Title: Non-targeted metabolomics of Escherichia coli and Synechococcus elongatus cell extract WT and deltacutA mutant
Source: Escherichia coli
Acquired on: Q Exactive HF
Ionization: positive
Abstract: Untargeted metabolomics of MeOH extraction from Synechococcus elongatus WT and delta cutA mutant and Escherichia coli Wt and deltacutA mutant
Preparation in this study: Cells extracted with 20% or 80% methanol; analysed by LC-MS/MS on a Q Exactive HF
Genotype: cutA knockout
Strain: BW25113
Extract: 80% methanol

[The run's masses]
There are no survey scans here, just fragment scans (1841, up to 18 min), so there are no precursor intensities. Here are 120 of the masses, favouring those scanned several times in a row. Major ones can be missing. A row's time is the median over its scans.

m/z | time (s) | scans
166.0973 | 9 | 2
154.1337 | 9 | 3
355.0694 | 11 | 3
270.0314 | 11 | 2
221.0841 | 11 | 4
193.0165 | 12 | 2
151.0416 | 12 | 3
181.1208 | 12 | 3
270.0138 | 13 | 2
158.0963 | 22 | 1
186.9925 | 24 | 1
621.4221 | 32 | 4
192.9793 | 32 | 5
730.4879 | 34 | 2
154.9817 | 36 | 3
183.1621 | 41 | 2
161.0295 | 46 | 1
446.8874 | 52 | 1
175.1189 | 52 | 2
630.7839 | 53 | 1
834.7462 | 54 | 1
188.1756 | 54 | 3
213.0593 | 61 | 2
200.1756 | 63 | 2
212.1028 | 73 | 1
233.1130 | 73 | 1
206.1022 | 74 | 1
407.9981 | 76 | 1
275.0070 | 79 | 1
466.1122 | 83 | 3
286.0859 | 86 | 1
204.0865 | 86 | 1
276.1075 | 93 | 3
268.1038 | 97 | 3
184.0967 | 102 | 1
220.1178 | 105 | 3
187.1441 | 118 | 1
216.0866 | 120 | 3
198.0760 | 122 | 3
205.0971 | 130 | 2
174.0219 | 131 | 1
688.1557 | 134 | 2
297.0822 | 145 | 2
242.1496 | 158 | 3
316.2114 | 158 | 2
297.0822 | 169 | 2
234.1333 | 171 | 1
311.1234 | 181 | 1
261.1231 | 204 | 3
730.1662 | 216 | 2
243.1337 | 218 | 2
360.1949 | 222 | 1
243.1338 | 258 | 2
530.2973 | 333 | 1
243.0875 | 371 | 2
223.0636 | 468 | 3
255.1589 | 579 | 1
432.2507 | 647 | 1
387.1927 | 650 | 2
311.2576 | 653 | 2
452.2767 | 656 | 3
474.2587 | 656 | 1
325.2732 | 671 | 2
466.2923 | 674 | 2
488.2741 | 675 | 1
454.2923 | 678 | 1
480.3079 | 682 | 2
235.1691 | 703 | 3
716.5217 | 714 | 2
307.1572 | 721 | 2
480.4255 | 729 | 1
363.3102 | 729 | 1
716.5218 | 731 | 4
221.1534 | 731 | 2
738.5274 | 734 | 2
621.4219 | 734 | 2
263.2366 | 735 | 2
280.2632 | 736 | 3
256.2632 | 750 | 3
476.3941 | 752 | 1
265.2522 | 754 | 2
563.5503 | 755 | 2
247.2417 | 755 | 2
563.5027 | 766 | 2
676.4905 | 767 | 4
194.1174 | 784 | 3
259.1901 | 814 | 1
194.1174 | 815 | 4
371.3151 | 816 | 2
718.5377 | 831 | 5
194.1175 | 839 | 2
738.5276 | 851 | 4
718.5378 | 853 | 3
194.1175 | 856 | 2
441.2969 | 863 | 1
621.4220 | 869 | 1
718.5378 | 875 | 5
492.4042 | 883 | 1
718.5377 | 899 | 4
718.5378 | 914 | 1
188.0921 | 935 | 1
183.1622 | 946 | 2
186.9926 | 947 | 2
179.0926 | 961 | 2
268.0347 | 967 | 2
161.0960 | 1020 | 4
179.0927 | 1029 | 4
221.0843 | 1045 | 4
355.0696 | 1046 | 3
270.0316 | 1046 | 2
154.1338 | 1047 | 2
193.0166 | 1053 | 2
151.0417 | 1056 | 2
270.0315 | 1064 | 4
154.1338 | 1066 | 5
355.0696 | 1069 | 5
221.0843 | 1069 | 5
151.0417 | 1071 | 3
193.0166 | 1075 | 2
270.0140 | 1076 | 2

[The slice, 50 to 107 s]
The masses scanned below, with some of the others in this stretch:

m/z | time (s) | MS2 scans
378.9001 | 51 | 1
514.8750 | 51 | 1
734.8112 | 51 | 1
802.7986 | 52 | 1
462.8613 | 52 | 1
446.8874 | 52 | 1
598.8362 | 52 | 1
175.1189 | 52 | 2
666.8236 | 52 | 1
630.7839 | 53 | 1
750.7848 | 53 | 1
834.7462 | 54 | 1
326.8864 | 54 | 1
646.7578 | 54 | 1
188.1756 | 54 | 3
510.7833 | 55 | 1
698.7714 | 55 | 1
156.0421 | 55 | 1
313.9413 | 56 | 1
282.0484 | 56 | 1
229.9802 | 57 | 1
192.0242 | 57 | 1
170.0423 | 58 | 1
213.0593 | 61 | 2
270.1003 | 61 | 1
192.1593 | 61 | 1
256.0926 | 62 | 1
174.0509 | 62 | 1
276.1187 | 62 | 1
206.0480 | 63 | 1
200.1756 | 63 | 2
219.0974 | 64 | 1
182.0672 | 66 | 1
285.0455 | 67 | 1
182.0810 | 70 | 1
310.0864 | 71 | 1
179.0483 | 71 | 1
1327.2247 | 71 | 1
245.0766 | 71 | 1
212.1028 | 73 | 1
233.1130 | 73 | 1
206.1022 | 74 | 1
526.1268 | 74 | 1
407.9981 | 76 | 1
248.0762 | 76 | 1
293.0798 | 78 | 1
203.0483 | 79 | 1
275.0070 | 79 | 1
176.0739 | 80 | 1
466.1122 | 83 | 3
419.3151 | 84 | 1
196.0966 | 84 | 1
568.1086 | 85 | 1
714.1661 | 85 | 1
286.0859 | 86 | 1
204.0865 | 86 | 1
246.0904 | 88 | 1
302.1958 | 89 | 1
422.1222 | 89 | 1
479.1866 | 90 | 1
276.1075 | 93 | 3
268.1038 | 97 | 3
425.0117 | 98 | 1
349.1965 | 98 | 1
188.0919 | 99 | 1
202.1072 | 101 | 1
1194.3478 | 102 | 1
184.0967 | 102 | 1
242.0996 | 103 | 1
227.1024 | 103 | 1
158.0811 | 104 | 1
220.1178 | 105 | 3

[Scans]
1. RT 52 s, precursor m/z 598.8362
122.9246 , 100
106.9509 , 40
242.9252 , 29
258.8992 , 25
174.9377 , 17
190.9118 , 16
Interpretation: Likely inorganic or metal-containing ion.

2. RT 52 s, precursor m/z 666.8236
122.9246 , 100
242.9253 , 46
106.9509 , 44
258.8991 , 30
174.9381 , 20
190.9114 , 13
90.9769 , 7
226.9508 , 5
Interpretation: Likely inorganic or metal-containing ion.

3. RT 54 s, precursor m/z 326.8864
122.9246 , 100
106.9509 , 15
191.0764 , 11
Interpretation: Likely inorganic or metal-containing ion.

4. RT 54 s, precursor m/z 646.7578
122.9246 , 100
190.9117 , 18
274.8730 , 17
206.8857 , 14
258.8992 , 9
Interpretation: Likely inorganic or metal-containing ion.

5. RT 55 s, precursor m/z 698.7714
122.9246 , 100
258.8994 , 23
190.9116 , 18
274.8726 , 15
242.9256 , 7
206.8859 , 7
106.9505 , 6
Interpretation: Likely inorganic or metal-containing ion.

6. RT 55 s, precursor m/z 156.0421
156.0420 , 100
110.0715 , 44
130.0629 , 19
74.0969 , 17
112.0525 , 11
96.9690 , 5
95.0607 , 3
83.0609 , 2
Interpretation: Mass differences fit CO2 to 112.0525, C3H9N to 96.9690.

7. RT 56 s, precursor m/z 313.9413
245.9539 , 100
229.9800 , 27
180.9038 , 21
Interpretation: Likely inorganic or metal-containing ion.

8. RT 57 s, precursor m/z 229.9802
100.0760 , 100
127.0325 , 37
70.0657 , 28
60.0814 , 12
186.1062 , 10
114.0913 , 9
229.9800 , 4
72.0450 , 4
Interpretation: No annotation.

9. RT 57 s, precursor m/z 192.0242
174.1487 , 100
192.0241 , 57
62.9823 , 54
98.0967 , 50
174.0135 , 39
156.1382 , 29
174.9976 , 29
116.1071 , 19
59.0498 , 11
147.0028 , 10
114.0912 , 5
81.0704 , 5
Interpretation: Mass differences fit NH3 to 174.9976, H2O to 174.0135, C5H7NO3 to 62.9823.

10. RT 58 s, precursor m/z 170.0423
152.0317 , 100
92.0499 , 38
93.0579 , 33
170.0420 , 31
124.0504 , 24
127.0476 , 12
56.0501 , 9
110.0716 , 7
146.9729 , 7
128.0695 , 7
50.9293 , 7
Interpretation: Likely glutamic acid, NC(CCC(=O)O)C(=O)O (C5H9NO4, [M+Na]+).

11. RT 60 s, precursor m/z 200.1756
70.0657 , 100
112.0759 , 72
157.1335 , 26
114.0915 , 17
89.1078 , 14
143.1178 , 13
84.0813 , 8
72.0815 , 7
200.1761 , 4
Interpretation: Ion C10H22N3O+, likely [M+H]+ of C10H21N3O; structure open.
Assigned peaks:
- 70.0657 C4H8N+ (C6H14N2O lost)
- 72.0815 C4H10N+ (C6H12N2O lost)
- 84.0813 C5H10N+ (C5H12N2O lost)
- 89.1078 C4H13N2+ (C6H9NO lost)
- 112.0759 C6H10NO+ (C4H12N2 lost)
- 114.0915 C6H12NO+ (C4H10N2 lost)
- 143.1178 C7H15N2O+ (C3H7N lost)
- 157.1335 C8H17N2O+ (C2H5N lost)
- 200.1761 C10H22N3O+ (precursor)

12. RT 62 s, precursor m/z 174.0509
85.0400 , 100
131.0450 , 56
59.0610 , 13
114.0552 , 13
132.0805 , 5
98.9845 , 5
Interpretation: Ion C5H8N3O4+, likely [M+H]+ of C5H7N3O4; structure open.
Chance of each structure for C5H7N3O4 [M+H]+:
- NC(=O)N1C(=O)NCC1C(=O)O (in silico) 0.20
- none of these 0.80
Assigned peaks:
- 59.0610 C2H7N2+ (C3HNO4 lost)
- 85.0400 C3H5N2O+ (C2H3NO3 lost)
- 131.0450 C4H7N2O3+ (HNCO lost)

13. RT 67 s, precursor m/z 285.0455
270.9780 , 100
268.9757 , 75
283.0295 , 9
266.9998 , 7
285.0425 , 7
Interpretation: Likely inorganic or metal-containing ion.

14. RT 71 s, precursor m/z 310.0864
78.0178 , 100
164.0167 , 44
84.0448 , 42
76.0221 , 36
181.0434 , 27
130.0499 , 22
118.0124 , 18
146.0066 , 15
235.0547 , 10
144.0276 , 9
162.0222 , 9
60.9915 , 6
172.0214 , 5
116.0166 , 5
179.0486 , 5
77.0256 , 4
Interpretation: Mass differences fit C2H5NO2 to 235.0547, C5H7NO3 to 181.0434. Low-mass fragments fit 130.0499 C5H8NO3+, 84.0448 C4H6NO+. Commonly read as 84.0448 (glutamate or glutamine fragment), though other structures fit.

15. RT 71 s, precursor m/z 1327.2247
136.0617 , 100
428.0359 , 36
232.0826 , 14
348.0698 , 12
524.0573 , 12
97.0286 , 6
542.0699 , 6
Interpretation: Low-mass fragments fit 136.0617 C5H6N5+, 97.0286 C5H5O2+. Commonly read as 136.0617 (protonated adenine), though other structures fit.

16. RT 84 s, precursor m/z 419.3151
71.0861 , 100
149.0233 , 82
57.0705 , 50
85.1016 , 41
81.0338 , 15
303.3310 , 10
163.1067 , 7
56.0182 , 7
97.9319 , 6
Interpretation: Low-mass fragments fit 85.1016 C6H13+, 81.0338 C5H5O+, 71.0861 C5H11+.

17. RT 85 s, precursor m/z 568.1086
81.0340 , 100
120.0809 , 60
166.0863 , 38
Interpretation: Formula candidates: C27H22NO13+, score 0.70. If C27H22NO13+: fragments: 166.0863 C9H12NO2+, 81.0340 C5H5O+.

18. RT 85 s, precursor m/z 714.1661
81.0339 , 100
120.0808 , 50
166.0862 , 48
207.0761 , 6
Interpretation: Low-mass fragments fit 120.0808 C8H10N+, 81.0339 C5H5O+. Commonly read as 120.0808 (phenylalanine immonium), though other structures fit.

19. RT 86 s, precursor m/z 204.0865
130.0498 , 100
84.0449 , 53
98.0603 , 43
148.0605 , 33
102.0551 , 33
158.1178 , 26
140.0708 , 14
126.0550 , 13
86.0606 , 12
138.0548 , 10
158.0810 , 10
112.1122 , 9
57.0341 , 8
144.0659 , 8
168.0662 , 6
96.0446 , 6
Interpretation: Tentatively 2-(propanoylamino)pentanedioic acid, CCC(=O)NC(CCC(=O)O)C(=O)O or a related isomer (C8H13NO5, [M+H]+). Likely class: Carboxylic acids and derivatives.
Chance of each structure for C8H13NO5 [M+H]+:
- 2-(propanoylamino)pentanedioic acid, CCC(=O)NC(CCC(=O)O)C(=O)O 0.41
- none of these 0.59
Assigned peaks:
- 57.0341 C3H5O+ (C5H9NO4 lost)
- 84.0449 C4H6NO+ (C4H8O4 lost)
- 86.0606 C4H8NO+ (C4H6O4 lost)
- 96.0446 C5H6NO+ (C3H8O4 lost)
- 98.0603 C5H8NO+ (C3H6O4 lost)
- 102.0551 C4H8NO2+ (C4H6O3 lost)
- 126.0550 C6H8NO2+ (C2H6O3 lost)
- 130.0498 C5H8NO3+ (C3H6O2 lost)
- 138.0548 C7H8NO2+
- 140.0708 C7H10NO2+ (CH2O2 + H2O lost)
- 144.0659 C6H10NO3+ (C2H4O2 lost)
- 148.0605 C5H10NO4+ (C3H4O lost)
- 158.0810 C7H12NO3+ (CH2O2 lost)
- 168.0662 C8H10NO3+ (2 H2O lost)

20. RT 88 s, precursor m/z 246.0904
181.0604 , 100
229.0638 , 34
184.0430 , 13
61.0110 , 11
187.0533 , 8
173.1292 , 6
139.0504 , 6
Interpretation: Ion C9H16N3O3S+, likely [M+H]+ of C9H15N3O3S; structure open.
Chance of each structure for C9H15N3O3S [M+H]+:
- CSCCC1NC(=O)C(CC(N)=O)NC1=O (in silico) 0.17
- none of these 0.83
Assigned peaks:
- 61.0110 C2H5S+ (C7H11N3O3 lost)
- 139.0504 C6H7N2O2+ (C3H9NOS lost)
- 181.0604 C8H9N2O3+
- 184.0430 C8H10NO2S+ (CH6N2O lost)
- 187.0533 C7H11N2O2S+ (C2H5NO lost)
- 229.0638 C9H13N2O3S+ (NH3 lost)

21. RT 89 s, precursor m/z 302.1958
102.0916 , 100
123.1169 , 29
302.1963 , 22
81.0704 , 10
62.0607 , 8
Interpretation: [M+H]+ of C15H27NO5; best candidate, uncertain: CC1(C)CC(OC(=O)CCC(=O)O)CC(C)(C)N1CCO.
Chance of each structure for C15H27NO5 [M+H]+:
- CC1(C)CC(OC(=O)CCC(=O)O)CC(C)(C)N1CCO 0.65
- CC1(C)CC(O)CC(C)(C)N1CCOC(=O)CCC(=O)O 0.05
- CCON1C(C)(C)CC(OC(=O)CCC(=O)O)CC1(C)C 0.04
- CC(O)N1C(C)(C)CC(OC(=O)CCC(=O)O)CC1(C)C 0.03
- none of these 0.23
Assigned peaks:
- 62.0607 C2H8NO+
- 81.0704 C6H9+
- 102.0916 C5H12NO+
- 123.1169 C9H15+ (C6H13NO5 lost)
- 302.1963 C15H28NO5+ (precursor)

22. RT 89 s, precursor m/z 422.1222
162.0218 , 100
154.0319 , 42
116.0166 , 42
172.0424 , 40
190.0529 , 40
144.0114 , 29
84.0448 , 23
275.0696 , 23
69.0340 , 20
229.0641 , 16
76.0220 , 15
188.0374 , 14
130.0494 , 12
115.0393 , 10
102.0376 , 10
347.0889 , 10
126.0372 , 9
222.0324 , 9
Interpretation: Ion C15H24N3O9S+, likely [M+H]+ of C15H23N3O9S; structure open. Likely class: Carboxylic acids and derivatives.
Chance of each structure for C15H23N3O9S [M+H]+:
- CC(SCC(NC(=O)CCC(N)C(=O)O)C(=O)NCC(=O)O)C(C=O)C(=O)O (in silico) 0.05
- NC(CCC(=O)NC(CSC1CC(=O)C(O)C1O)C(=O)NCC(=O)O)C(=O)O 0.05
- none of these 0.90
Assigned peaks:
- 69.0340 C4H5O+
- 76.0220 C2H6NS+
- 84.0448 C4H6NO+
- 102.0376 C4H8NS+
- 115.0393 C5H7O3+
- 116.0166 C4H6NOS+
- 126.0372 C6H8NS+
- 130.0494 C5H8NO3+
- 144.0114 C5H6NO2S+
- 154.0319 C7H8NOS+
- 162.0218 C5H8NO3S+
- 172.0424 C7H10NO2S+
- 188.0374 C7H10NO3S+
- 190.0529 C7H12NO3S+
- 222.0324 C9H8N3O2S+
- 229.0641 C9H13N2O3S+ (C6H11NO6 lost)
- 275.0696 C10H15N2O5S+ (C5H9NO4 lost)

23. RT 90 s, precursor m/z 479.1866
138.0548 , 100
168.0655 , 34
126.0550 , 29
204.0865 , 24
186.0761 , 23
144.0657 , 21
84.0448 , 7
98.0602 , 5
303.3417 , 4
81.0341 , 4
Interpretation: Likely (NAG)(NAM)-None, CC(=O)NC1C(OC2C(CO)OC(O)C(NC(C)=O)C2OC(C)C(=O)O)OC(CO)C(O)C1O or a close isomer (C19H32N2O13, [M+H-H2O]+). Likely class: Organooxygen compounds.
Chance of each structure:
- (NAG)(NAM)-None, CC(=O)NC1C(OC2C(CO)OC(O)C(NC(C)=O)C2OC(C)C(=O)O)OC(CO)C(O)C1O as [M+H-H2O]+ 0.48
- (NAG)(anNAM)-None, CC(=O)NC1C(OC2C3COC(O3)C(NC(C)=O)C2OC(C)C(=O)O)OC(CO)C(O)C1O as [M+H]+ 0.07
- beta-MurNAc-(1->4)-GlcpNAc, CC(=O)NC1C(O)OC(CO)C(OC2OC(CO)C(O)C(OC(C)C(=O)O)C2NC(C)=O)C1O as [M+H-H2O]+ 0.07
- CC(=O)NC1C(OC(=O)C(C)OC2C(O)C(CO)OC(O)C2NC(C)=O)OC(CO)C(O)C1O as [M+H-H2O]+ 0.03
- none of these 0.35
Assigned peaks:
- 81.0341 C5H5O+
- 84.0448 C4H6NO+
- 98.0602 C5H8NO+
- 126.0550 C6H8NO2+
- 138.0548 C7H8NO2+
- 144.0657 C6H10NO3+
- 168.0655 C8H10NO3+
- 186.0761 C8H12NO4+
- 204.0865 C8H14NO5+

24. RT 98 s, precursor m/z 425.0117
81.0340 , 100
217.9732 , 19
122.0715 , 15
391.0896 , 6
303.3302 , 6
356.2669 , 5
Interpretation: [M+Na]+ of C10H16N2O11P2; best candidate, uncertain: TDP, Cc1cn(C2CC(O)C(COP(=O)(O)OP(=O)(O)O)O2)c(=O)[nH]c1=O.
Chance of each structure for C10H16N2O11P2 [M+Na]+:
- TDP, Cc1cn(C2CC(O)C(COP(=O)(O)OP(=O)(O)O)O2)c(=O)[nH]c1=O 0.55
- Thymidine-3',5'-diphosphate, Cc1cn(C2CC(OP(=O)(O)O)C(COP(=O)(O)O)O2)c(=O)[nH]c1=O 0.10
- none of these 0.35
Assigned peaks:
- 81.0340 C5H5O+

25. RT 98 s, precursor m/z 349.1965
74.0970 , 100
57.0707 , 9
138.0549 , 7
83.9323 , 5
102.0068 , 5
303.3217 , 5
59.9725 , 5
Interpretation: Low-mass fragments fit 138.0549 C7H8NO2+, 74.0970 C4H12N+. Formula candidates: C15H29N2O7+, score 0.26.

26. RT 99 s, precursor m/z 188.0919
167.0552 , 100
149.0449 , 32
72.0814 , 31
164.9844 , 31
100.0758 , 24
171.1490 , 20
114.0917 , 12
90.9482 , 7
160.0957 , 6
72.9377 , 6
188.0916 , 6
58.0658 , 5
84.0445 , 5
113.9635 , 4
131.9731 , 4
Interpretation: Likely siloxane background ion.

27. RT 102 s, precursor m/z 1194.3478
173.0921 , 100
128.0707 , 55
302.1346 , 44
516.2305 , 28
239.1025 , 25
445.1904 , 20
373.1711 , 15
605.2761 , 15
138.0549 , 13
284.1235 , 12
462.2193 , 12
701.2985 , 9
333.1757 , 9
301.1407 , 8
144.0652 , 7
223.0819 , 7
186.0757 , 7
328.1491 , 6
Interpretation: Tentatively CC(=O)NC1C(OP(=O)(O)OP(=O)(O)OCC2OC(n3ccc(=O)[nH]c3=O)C(O)C2O)OC(CO)C(O)C1OC(C)C(=O)NC(C)C(=O)NC(CCC(=O)NC(CCCC(N)C(=O)O)C(=O)NC(C)C(=O)NC(C)C(=O)O)C(=O)O or a related isomer (C41H65N9O28P2, [M+H]+).
Chance of each structure for C41H65N9O28P2 [M+H]+:
- CC(=O)NC1C(OP(=O)(O)OP(=O)(O)OCC2OC(n3ccc(=O)[nH]c3=O)C(O)C2O)OC(CO)C(O)C1OC(C)C(=O)NC(C)C(=O)NC(CCC(=O)NC(CCCC(N)C(=O)O)C(=O)NC(C)C(=O)NC(C)C(=O)O)C(=O)O 0.41
- CC(=O)NC1C(OP(=O)(O)OP(=O)(O)OCC2OC(n3ccc(=O)[nH]c3=O)C(O)C2O)OC(CO)C(O)C1OC(C)C(=O)NC(C)C(=O)NC(CCC(=O)O)C(=O)NC(CCCC(N)C(=O)O)C(=O)NC(C)C(=O)NC(C)C(=O)O 0.07
- CC(=O)NC1C(OP(=O)(O)OP(=O)(O)OCC2OC(n3ccc(=O)[nH]c3=O)C(O)C2O)OC(CO)C(O)C1OC(C)C(=O)NC(C)C(=O)NC(CCC(=O)NC(CCCC(N)C(=O)NC(C)C(=O)NC(C)C(=O)O)C(=O)O)C(=O)O 0.03
- none of these 0.49
Assigned peaks:
- 128.0707 C6H10NO2+
- 144.0652 C6H10NO3+
- 328.1491 C8H23N7O5P+

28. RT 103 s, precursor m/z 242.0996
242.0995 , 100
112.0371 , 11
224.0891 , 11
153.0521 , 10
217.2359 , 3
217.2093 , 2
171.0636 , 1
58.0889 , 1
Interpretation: Likely pantothenic acid, CC(C)(CO)C(O)C(=O)NCCC(=O)O (C9H17NO5, [M+Na]+).
Chance of each structure for C9H17NO5 [M+Na]+:
- pantothenic acid, CC(C)(CO)C(O)C(=O)NCCC(=O)O 0.85
- none of these 0.15
Assigned peaks:
- 112.0371 C3H7NNaO2+ (C6H10O3 lost)
- 153.0521 C6H10NaO3+ (C3H7NO2 lost)
- 171.0636 C6H12NaO4+ (C3H5NO lost)
- 224.0891 C9H15NNaO4+ (H2O lost)
- 242.0995 C9H17NNaO5+ (precursor)

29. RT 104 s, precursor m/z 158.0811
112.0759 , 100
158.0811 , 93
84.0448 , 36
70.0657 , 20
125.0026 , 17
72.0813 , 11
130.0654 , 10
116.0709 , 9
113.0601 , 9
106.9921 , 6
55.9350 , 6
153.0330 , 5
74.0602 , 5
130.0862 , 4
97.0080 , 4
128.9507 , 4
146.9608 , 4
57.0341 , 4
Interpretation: Likely N-acetylproline, CC(=O)N1CCCC1C(=O)O (C7H11NO3, [M+H]+).
Chance of each structure for C7H11NO3 [M+H]+:
- N-acetylproline, CC(=O)N1CCCC1C(=O)O 0.73
- none of these 0.27
Assigned peaks:
- 57.0341 C3H5O+ (C4H7NO2 lost)
- 70.0657 C4H8N+ pyrrolinium (proline/pyrrolidine immonium)
- 72.0813 C4H10N+ (C3H2O3 lost)
- 74.0602 C3H8NO+ (C4H4O2 lost)
- 84.0448 C4H6NO+ (C3H6O2 lost)
- 112.0759 C6H10NO+ (CH2O2 lost)
- 113.0601 C6H9O2+ (CH3NO lost)
- 116.0709 C5H10NO2+ (C2H2O lost)
- 130.0862 C6H12NO2+ (CO lost)
- 158.0811 C7H12NO3+ (precursor)

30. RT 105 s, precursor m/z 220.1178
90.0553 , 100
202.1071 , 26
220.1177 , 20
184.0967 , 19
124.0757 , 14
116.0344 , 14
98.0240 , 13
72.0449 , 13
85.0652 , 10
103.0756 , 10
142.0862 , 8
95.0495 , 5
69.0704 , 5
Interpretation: Appears at about the same time as scan 28, and together they fit one molecule, C9H17NO5, as [M+Na]+ there and [M+H]+ here. pantothenic acid, C9H17NO5, [M+H]+, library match (level 2). SMILES CC(C)(CO)C(O)C(=O)NCCC(=O)O.
Assigned peaks:
- 69.0704 C5H9+ (C4H9NO5 lost)
- 72.0449 C3H6NO+ (C6H12O4 lost)
- 85.0652 C5H9O+ (C4H9NO4 lost)
- 90.0553 C3H8NO2+ (C6H10O3 lost)
- 95.0495 C6H7O+
- 98.0240 C4H4NO2+
- 103.0756 C5H11O2+ (piece *C(O)C(C)(C)CO)
- 116.0344 C4H6NO3+ (piece *C(=O)NCCC(=O)O)
- 124.0757 C7H10NO+
- 142.0862 C7H12NO2+ (C2H6O3 lost)
- 184.0967 C9H14NO3+ (2 H2O lost)
- 202.1071 C9H16NO4+ (H2O lost)
- 220.1177 C9H18NO5+ (precursor)

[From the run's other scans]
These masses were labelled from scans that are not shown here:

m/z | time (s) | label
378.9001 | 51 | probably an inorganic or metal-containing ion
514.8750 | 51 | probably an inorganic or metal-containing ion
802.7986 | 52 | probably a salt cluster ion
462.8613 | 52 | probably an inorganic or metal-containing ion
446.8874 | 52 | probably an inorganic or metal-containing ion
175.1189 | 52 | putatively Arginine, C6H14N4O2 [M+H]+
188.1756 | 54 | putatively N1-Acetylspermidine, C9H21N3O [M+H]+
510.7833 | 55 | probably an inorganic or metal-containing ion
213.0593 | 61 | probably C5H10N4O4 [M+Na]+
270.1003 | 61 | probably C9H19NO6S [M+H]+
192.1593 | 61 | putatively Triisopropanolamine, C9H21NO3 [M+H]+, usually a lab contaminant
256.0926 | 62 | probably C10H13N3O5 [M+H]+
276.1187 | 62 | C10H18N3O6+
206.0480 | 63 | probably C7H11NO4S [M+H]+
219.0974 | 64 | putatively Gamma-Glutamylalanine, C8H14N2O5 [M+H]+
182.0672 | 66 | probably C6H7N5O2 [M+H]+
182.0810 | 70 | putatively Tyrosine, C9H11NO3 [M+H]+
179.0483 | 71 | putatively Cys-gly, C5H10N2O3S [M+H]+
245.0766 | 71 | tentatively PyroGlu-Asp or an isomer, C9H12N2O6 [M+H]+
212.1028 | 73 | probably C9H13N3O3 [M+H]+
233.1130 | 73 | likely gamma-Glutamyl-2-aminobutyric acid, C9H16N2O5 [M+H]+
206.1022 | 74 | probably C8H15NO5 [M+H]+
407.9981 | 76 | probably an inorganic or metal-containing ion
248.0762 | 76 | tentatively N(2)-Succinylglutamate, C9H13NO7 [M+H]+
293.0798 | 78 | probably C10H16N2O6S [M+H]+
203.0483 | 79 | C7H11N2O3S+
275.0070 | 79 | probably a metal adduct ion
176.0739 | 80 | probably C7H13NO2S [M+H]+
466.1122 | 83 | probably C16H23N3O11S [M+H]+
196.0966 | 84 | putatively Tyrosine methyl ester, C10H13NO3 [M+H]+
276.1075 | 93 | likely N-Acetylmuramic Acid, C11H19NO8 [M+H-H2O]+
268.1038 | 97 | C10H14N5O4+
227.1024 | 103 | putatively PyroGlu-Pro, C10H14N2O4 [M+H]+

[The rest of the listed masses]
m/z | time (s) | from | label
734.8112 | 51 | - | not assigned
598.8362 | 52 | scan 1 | probably an inorganic or metal-containing ion
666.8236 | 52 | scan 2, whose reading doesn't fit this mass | not assigned
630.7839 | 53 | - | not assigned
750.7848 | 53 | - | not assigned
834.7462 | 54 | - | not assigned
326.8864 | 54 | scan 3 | probably an inorganic or metal-containing ion
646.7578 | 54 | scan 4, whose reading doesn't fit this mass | not assigned
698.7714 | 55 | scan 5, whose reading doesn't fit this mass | not assigned
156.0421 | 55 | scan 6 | not assigned
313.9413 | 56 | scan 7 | probably an inorganic or metal-containing ion
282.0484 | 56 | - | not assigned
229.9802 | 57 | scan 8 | not assigned
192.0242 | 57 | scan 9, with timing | probably [M+2Na-H]+ of the molecule that gives 170.0423 (likely glutamic acid)
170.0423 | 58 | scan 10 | likely glutamic acid, C5H9NO4 [M+Na]+
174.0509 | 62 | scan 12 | probably C5H7N3O4 [M+H]+
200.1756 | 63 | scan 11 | probably C10H21N3O [M+H]+
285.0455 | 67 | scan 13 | probably an inorganic or metal-containing ion
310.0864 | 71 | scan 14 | not assigned
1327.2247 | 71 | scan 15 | not assigned
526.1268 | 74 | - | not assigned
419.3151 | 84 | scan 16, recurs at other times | not assigned (perhaps background, or a peak's tail)
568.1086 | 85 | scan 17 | not assigned
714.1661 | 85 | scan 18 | not assigned
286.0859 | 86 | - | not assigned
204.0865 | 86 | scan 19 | tentatively 2-(propanoylamino)pentanedioic acid or an isomer, C8H13NO5 [M+H]+
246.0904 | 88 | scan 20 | probably C9H15N3O3S [M+H]+
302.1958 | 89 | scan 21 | tentatively CC1(C)CC(OC(=O)CCC(=O)O)CC(C)(C)N1CCO, C15H27NO5 [M+H]+, usually a lab contaminant
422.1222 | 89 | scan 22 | probably C15H23N3O9S [M+H]+
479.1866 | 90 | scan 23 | likely (NAG)(NAM)-None or an isomer, C19H32N2O13 [M+H-H2O]+
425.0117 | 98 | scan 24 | tentatively TDP, C10H16N2O11P2 [M+Na]+
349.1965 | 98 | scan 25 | not assigned
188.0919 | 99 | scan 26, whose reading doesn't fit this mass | not assigned
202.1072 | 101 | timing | probably [M+H-H2O]+ of the molecule that gives 220.1178 (putatively pantothenic acid)
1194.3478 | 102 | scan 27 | tentatively CC(=O)NC1C(OP(=O)(O)OP(=O)(O)OCC2OC(n3ccc(=O)[nH]c3=O)C(O)C2O)OC(CO)C(O)C1OC(C)C(=O)NC(C)C(=O)NC(CCC(=O)NC(CCCC(N)C(=O)O)C(=O)NC(C)C(=O)NC(C)C(=O)O)C(=O)O or an isomer, C41H65N9O28P2 [M+H]+
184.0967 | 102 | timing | probably [M+H-2H2O]+ of the molecule that gives 220.1178 (putatively pantothenic acid)
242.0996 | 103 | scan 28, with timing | probably [M+Na]+ of the molecule that gives 220.1178 (putatively pantothenic acid)
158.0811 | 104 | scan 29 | likely N-acetylproline, C7H11NO3 [M+H]+
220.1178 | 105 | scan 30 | putatively pantothenic acid, C9H17NO5 [M+H]+

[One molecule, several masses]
- At 58 s, 2 masses probably come from one molecule, likely glutamic acid (C5H9NO4): 170.0423 [M+Na]+ and 192.0242 [M+2Na-H]+.
- At 105 s, 4 masses probably come from one molecule, putatively pantothenic acid (C9H17NO5): 220.1178 [M+H]+, 242.0996 [M+Na]+, 202.1072 [M+H-H2O]+ and 184.0967 [M+H-2H2O]+.